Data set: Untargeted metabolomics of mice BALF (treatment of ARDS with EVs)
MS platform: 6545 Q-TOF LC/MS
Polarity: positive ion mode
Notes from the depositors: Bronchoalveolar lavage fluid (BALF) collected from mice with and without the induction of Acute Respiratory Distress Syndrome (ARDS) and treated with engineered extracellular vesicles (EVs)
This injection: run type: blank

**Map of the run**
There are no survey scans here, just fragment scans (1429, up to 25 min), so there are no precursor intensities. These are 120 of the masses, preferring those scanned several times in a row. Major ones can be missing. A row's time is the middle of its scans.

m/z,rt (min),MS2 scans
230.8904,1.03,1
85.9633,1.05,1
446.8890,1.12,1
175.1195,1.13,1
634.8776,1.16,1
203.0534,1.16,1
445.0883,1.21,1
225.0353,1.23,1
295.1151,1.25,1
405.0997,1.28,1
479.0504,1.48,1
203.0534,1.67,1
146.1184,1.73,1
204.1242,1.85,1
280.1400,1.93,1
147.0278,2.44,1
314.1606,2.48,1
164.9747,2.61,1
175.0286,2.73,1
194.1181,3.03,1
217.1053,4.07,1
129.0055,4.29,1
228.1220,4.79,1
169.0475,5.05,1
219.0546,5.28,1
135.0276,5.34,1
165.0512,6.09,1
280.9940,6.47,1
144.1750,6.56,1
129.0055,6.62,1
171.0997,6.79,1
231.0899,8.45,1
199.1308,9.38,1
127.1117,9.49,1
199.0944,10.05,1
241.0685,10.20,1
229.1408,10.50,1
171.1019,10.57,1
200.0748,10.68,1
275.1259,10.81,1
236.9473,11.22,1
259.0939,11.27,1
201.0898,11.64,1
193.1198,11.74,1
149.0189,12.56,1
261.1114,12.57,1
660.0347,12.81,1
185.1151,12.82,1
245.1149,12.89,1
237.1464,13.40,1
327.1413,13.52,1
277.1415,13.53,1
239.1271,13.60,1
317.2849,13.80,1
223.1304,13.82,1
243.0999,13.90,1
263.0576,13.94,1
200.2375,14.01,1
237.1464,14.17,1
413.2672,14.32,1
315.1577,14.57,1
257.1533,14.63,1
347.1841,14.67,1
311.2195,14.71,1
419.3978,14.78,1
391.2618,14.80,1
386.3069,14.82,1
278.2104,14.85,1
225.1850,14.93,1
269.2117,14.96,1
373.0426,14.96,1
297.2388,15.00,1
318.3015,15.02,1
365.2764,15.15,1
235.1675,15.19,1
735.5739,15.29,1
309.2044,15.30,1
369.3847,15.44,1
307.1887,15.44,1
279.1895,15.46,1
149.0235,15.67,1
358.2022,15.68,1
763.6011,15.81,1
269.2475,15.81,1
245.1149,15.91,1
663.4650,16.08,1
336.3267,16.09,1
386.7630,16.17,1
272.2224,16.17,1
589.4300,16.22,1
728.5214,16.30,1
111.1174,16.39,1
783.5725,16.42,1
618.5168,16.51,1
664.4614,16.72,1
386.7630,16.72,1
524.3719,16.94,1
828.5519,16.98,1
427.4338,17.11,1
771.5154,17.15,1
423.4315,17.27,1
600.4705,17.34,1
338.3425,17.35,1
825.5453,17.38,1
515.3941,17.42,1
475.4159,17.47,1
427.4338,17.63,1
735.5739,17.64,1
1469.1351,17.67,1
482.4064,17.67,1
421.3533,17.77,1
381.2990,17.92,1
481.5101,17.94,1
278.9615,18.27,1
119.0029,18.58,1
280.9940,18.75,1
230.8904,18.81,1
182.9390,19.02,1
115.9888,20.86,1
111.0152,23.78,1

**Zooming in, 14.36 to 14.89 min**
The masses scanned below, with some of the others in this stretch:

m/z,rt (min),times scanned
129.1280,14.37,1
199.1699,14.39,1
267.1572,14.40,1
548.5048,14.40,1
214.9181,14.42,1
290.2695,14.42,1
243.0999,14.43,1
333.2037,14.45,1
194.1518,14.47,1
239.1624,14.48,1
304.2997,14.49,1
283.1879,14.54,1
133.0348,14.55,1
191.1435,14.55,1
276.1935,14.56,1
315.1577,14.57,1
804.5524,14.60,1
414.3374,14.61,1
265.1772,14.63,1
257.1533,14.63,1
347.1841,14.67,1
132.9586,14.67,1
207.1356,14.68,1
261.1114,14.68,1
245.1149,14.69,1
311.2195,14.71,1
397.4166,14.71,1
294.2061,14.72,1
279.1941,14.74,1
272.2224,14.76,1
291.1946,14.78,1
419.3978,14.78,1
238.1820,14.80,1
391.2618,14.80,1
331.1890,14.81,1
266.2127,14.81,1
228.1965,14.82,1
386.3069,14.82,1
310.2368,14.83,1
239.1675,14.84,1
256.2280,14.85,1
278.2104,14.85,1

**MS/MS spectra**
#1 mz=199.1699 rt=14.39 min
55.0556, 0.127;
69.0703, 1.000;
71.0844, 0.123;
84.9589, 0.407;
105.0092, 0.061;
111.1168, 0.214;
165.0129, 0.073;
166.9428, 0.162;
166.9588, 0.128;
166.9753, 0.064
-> The ion is C12H23O2+.
Peak formulas, by exact mass:
  m/z 55.0556 C4H7+
  m/z 69.0703 C5H9+
  m/z 71.0844 C5H11+
  m/z 111.1168 C8H15+ (loss of C4H8O2)
Ranked candidates:
  CC(C)C(=O)OCC(C)(C)C(O)C(C)C as [M+H-H2O]+ (0.16)
  (1-hydroxy-2,2,4-trimethylpentan-3-yl) 2-methylpropanoate, CC(C)C(=O)OC(C(C)C)C(C)(C)CO as [M+H-H2O]+ (0.07)
  [(Z)-oct-5-enyl] 2-methylpropanoate, CCC=CCCCCOC(=O)C(C)C as [M+H]+ (0.04)
  other (0.73)

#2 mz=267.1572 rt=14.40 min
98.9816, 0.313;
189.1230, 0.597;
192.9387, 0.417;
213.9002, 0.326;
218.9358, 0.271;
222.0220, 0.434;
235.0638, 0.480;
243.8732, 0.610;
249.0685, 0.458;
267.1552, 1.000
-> Tentative composition C13H24NaO4+. This ion alone may not settle the call. Much of the strong signal is not assigned to this ion.

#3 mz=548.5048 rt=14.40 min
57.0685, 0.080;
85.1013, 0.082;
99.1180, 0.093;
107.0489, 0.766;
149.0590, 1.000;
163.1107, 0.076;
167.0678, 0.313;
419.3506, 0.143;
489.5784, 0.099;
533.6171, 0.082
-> No annotation.

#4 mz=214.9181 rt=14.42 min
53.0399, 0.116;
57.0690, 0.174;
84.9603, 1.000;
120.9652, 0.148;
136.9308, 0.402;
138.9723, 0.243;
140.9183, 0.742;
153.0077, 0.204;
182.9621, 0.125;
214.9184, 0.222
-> Neutral losses: C2H2O3 to 140.9183.

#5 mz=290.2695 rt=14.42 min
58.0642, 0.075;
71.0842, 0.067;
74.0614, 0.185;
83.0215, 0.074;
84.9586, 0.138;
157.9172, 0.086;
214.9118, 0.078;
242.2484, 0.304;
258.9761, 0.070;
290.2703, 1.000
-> C16H36NO3+; most likely C16H35NO3 as [M+H]+. No structure assigned.

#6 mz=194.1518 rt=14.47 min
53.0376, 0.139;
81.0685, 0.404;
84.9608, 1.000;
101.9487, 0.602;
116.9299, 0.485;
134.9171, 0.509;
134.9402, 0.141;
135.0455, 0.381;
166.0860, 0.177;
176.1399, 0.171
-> The ion is C10H21NNaO+. This ion alone may not settle the call. Much of the strong signal is not assigned to this ion.

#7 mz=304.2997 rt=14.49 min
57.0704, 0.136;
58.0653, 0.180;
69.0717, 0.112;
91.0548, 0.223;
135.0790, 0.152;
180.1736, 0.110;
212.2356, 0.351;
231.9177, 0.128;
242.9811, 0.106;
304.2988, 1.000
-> Tentative composition C21H38N+.

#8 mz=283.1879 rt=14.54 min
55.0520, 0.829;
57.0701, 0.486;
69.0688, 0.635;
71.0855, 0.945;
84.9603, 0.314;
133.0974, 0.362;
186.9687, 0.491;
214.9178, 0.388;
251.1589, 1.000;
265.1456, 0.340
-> Unassigned.

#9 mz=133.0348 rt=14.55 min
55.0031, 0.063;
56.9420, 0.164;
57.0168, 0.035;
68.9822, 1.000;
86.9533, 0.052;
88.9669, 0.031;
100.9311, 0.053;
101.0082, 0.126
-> Reads as magnesium adduct ion (MgC3H9O4+).

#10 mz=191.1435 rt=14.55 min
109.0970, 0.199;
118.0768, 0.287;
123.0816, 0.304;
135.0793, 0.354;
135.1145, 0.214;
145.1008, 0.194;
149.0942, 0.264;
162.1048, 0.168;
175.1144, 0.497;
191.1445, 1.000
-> C13H19O+; most likely C13H18O as [M+H]+. No structure assigned.

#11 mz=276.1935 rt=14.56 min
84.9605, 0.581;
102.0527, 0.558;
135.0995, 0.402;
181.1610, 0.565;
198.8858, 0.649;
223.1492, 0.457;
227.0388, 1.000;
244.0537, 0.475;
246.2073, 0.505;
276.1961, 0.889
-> The ion is C15H27NNaO2+. This ion alone may not settle the call. Much of the strong signal is not assigned to this ion.

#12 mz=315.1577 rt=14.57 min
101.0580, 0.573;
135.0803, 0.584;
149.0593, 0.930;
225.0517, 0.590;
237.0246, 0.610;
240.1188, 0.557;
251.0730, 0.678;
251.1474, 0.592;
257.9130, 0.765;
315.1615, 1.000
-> No annotation.

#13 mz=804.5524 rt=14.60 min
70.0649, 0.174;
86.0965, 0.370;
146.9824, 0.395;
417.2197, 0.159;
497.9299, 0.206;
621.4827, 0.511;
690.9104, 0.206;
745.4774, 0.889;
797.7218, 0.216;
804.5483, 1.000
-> C44H80NNaO8P+; most likely C44H80NO8P as [M+Na]+. No structure assigned. Likely class: Glycerophospholipids.
Peak formulas, by exact mass:
  m/z 70.0649 C4H8N+
  m/z 86.0965 C5H12N+
  m/z 146.9824 C2H5NaO4P+
  m/z 745.4774 C41H71NaO8P+ (loss of C3H9N)
  m/z 804.5483 C44H80NNaO8P+ precursor

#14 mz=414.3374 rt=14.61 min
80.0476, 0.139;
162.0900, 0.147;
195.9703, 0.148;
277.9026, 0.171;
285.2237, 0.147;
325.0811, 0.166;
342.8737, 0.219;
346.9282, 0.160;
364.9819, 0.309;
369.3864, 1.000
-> Tentative composition C27H44NO2+. Much of the strong signal is not assigned to this ion.

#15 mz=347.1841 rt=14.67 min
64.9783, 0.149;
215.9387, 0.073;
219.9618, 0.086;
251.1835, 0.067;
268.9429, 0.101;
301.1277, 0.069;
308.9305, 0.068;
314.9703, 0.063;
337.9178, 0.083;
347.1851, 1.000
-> Tentative composition C18H28NaO5+. This ion alone may not settle the call.

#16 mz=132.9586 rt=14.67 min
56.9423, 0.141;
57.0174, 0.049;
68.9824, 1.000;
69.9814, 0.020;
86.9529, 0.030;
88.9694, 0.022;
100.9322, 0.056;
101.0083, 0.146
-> Likely inorganic or metal-containing ion.

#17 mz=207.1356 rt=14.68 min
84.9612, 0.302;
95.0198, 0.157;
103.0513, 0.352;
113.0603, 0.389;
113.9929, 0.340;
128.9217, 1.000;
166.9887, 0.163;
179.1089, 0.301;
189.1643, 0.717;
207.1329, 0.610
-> No annotation.

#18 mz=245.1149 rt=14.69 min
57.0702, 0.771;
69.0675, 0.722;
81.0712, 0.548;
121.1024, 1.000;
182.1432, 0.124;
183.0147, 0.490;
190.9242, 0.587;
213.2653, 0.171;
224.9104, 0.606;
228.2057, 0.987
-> Not annotated.

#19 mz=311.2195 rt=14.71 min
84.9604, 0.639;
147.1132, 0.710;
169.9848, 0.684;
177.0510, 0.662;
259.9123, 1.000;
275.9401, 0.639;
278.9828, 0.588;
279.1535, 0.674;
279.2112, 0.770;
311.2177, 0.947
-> Not annotated.

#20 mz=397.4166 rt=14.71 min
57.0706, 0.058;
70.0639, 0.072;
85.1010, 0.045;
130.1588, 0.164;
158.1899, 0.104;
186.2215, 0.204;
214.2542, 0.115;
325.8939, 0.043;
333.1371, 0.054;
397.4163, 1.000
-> Tentative composition C25H53N2O+.
Peak formulas, by exact mass:
  m/z 57.0706 C4H9+
  m/z 85.1010 C6H13+
  m/z 130.1588 C8H20N+
  m/z 158.1899 C10H24N+
  m/z 186.2215 C12H28N+
  m/z 214.2542 C14H32N+
  m/z 397.4163 C25H53N2O+ precursor
Ranked candidates for C25H52N2O [M+H]+:
  1,3-didodecylurea, CCCCCCCCCCCCNC(=O)NCCCCCCCCCCCC (0.20)
  1-decyl-3-tetradecylurea, CCCCCCCCCCCCCCNC(=O)NCCCCCCCCCC (0.04)
  tetracosylurea, CCCCCCCCCCCCCCCCCCCCCCCCNC(N)=O (0.04)
  other (0.72)

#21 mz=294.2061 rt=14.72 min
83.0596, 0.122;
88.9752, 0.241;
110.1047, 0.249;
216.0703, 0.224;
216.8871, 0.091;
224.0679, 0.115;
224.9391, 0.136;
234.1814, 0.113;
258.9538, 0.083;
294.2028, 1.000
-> The ion is C15H29NNaO3+. This ion alone may not settle the call.

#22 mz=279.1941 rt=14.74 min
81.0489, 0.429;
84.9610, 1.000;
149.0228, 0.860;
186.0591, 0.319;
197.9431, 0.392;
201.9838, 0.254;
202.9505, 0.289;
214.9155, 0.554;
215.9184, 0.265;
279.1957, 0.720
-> Unknown.

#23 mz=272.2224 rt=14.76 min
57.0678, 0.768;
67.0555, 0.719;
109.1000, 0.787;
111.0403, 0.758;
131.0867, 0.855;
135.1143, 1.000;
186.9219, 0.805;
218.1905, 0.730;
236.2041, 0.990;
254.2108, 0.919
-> The ion is C15H30NO3+.

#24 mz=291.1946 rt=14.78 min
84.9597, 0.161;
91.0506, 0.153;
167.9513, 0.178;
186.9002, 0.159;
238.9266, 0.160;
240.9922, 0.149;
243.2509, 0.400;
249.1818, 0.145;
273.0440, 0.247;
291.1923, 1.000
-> Neutral losses: C2H2O to 249.1818.

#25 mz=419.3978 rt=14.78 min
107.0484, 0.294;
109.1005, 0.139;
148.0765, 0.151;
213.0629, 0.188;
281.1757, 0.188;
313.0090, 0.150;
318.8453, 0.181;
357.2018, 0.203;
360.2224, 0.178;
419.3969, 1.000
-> Tentative composition C25H52N2NaO+. This ion alone may not settle the call.

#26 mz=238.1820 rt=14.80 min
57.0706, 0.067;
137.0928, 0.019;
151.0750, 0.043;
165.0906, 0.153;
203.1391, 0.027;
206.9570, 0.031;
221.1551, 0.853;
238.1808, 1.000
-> The ion is C14H24NO2+.
Peak formulas, by exact mass:
  m/z 57.0706 C4H9+
  m/z 151.0750 C9H11O2+ (loss of C5H13N)
  m/z 165.0906 C10H13O2+ (loss of C4H11N)
  m/z 221.1551 C14H21O2+ (loss of NH3)
  m/z 238.1808 C14H24NO2+ precursor

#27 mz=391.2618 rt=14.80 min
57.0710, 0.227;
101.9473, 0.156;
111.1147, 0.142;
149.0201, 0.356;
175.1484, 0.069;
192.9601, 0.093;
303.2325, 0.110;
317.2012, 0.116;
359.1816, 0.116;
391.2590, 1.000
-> The ion is C25H36NaO2+. This ion alone may not settle the call.

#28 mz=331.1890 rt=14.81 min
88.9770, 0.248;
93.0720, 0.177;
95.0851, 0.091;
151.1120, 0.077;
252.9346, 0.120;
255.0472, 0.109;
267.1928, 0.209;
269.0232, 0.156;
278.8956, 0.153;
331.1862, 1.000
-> Tentative composition C18H28NaO4+.

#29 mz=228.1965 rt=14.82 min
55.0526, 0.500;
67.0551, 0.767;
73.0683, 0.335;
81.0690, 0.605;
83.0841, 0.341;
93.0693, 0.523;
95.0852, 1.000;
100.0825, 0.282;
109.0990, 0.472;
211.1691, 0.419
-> The ion is C13H26NO2+.
Peak formulas, by exact mass:
  m/z 67.0551 C5H7+
  m/z 81.0690 C6H9+
  m/z 93.0693 C7H9+
  m/z 95.0852 C7H11+
  m/z 211.1691 C13H23O2+ (loss of NH3)

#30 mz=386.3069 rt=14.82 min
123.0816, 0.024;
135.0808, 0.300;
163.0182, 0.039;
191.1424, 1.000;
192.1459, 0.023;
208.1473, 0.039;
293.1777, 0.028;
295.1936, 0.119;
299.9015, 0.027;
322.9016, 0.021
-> [M+NH4]+ of C25H36O2; best candidate, uncertain: 2,2'-Methylenebis(6-tert-butyl-4-ethylphenol), CCc1cc(Cc2cc(CC)cc(C(C)(C)C)c2O)c(O)c(C(C)(C)C)c1.
Peak formulas, by exact mass:
  m/z 135.0808 C9H11O+
  m/z 191.1424 C13H19O+
Ranked candidates for C25H36O2 [M+NH4]+:
  2,2'-Methylenebis(6-tert-butyl-4-ethylphenol), CCc1cc(Cc2cc(CC)cc(C(C)(C)C)c2O)c(O)c(C(C)(C)C)c1 (0.64)
  COc1c(Cc2cc(C)cc(C(C)(C)C)c2OC)cc(C)cc1C(C)(C)C (0.16)
  other (0.20)

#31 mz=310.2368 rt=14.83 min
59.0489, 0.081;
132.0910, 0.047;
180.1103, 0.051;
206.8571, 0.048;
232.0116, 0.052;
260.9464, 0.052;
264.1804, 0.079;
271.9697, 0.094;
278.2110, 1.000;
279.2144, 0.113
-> Neutral losses: CH4O to 278.2110. Ranked ion formulas (unconfirmed): C18H32NO3+, score 0.09.

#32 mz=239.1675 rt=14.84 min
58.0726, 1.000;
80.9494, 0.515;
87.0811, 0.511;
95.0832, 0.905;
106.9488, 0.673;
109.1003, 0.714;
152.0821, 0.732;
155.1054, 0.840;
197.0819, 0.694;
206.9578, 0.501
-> Unknown.

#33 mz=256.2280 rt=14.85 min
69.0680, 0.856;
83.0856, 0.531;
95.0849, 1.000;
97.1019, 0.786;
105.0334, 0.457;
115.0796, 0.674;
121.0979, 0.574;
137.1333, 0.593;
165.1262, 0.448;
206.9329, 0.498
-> The ion is C15H30NO2+.

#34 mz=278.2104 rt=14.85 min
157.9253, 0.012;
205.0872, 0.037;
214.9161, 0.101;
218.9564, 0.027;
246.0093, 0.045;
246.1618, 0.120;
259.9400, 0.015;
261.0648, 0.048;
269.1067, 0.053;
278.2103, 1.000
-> The ion is C15H29NNaO2+. This ion alone may not settle the call.

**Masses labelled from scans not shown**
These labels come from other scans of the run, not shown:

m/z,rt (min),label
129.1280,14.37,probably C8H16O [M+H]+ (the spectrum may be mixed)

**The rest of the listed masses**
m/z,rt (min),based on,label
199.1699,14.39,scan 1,C12H23O2+
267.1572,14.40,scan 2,tentatively C13H24NaO4+ (the spectrum may be mixed)
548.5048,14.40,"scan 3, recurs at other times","unassigned (perhaps background, or a peak's tail)"
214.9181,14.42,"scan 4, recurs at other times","unassigned (perhaps background, or a peak's tail)"
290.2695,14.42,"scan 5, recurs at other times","probably C16H35NO3 [M+H]+ (perhaps background, or a peak's tail)"
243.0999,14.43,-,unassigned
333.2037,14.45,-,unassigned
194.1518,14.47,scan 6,probably C10H21NNaO+ (the spectrum may be mixed)
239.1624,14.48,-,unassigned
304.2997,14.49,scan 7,tentatively C21H38N+
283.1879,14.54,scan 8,unassigned
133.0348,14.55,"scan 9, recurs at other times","probably a magnesium adduct ion (perhaps background, or a peak's tail)"
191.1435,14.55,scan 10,probably C13H18O [M+H]+
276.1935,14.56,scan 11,probably C15H27NNaO2+ (the spectrum may be mixed)
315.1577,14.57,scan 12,unassigned
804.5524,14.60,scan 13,probably C44H80NO8P [M+Na]+
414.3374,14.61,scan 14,tentatively C27H44NO2+ (the spectrum may be mixed)
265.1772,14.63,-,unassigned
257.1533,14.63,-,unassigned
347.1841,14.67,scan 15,tentatively C18H28NaO5+
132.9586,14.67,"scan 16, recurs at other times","probably an inorganic or metal-containing ion (perhaps background, or a peak's tail)"
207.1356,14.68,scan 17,unassigned
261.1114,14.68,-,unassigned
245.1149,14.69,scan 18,unassigned
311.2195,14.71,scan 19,unassigned
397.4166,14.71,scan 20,tentatively C25H53N2O+
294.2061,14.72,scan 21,probably C15H29NNaO3+
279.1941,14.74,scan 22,unassigned
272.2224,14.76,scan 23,probably C15H30NO3+
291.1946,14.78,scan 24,unassigned
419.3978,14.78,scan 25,tentatively C25H52N2NaO+
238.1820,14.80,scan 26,C14H24NO2+
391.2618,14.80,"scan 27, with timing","probably [M+Na]+ of the molecule that gives 386.3069 (C25H36O2), usually a lab contaminant"
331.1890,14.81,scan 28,tentatively C18H28NaO4+
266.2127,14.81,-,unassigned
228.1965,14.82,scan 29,C13H26NO2+
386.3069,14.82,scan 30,"tentatively 2,2'-Methylenebis(6-tert-butyl-4-ethylphenol), C25H36O2 [M+NH4]+, usually a lab contaminant"
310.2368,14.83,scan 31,unassigned
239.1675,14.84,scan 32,unassigned
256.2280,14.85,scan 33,probably C15H30NO2+
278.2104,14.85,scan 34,probably C15H29NNaO2+

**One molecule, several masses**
- At 14.82 min, 2 masses probably come from one molecule, tentatively 2,2'-Methylenebis(6-tert-butyl-4-ethylphenol) (C25H36O2), usually a lab contaminant: 386.3069 [M+NH4]+ and 391.2618 [M+Na]+.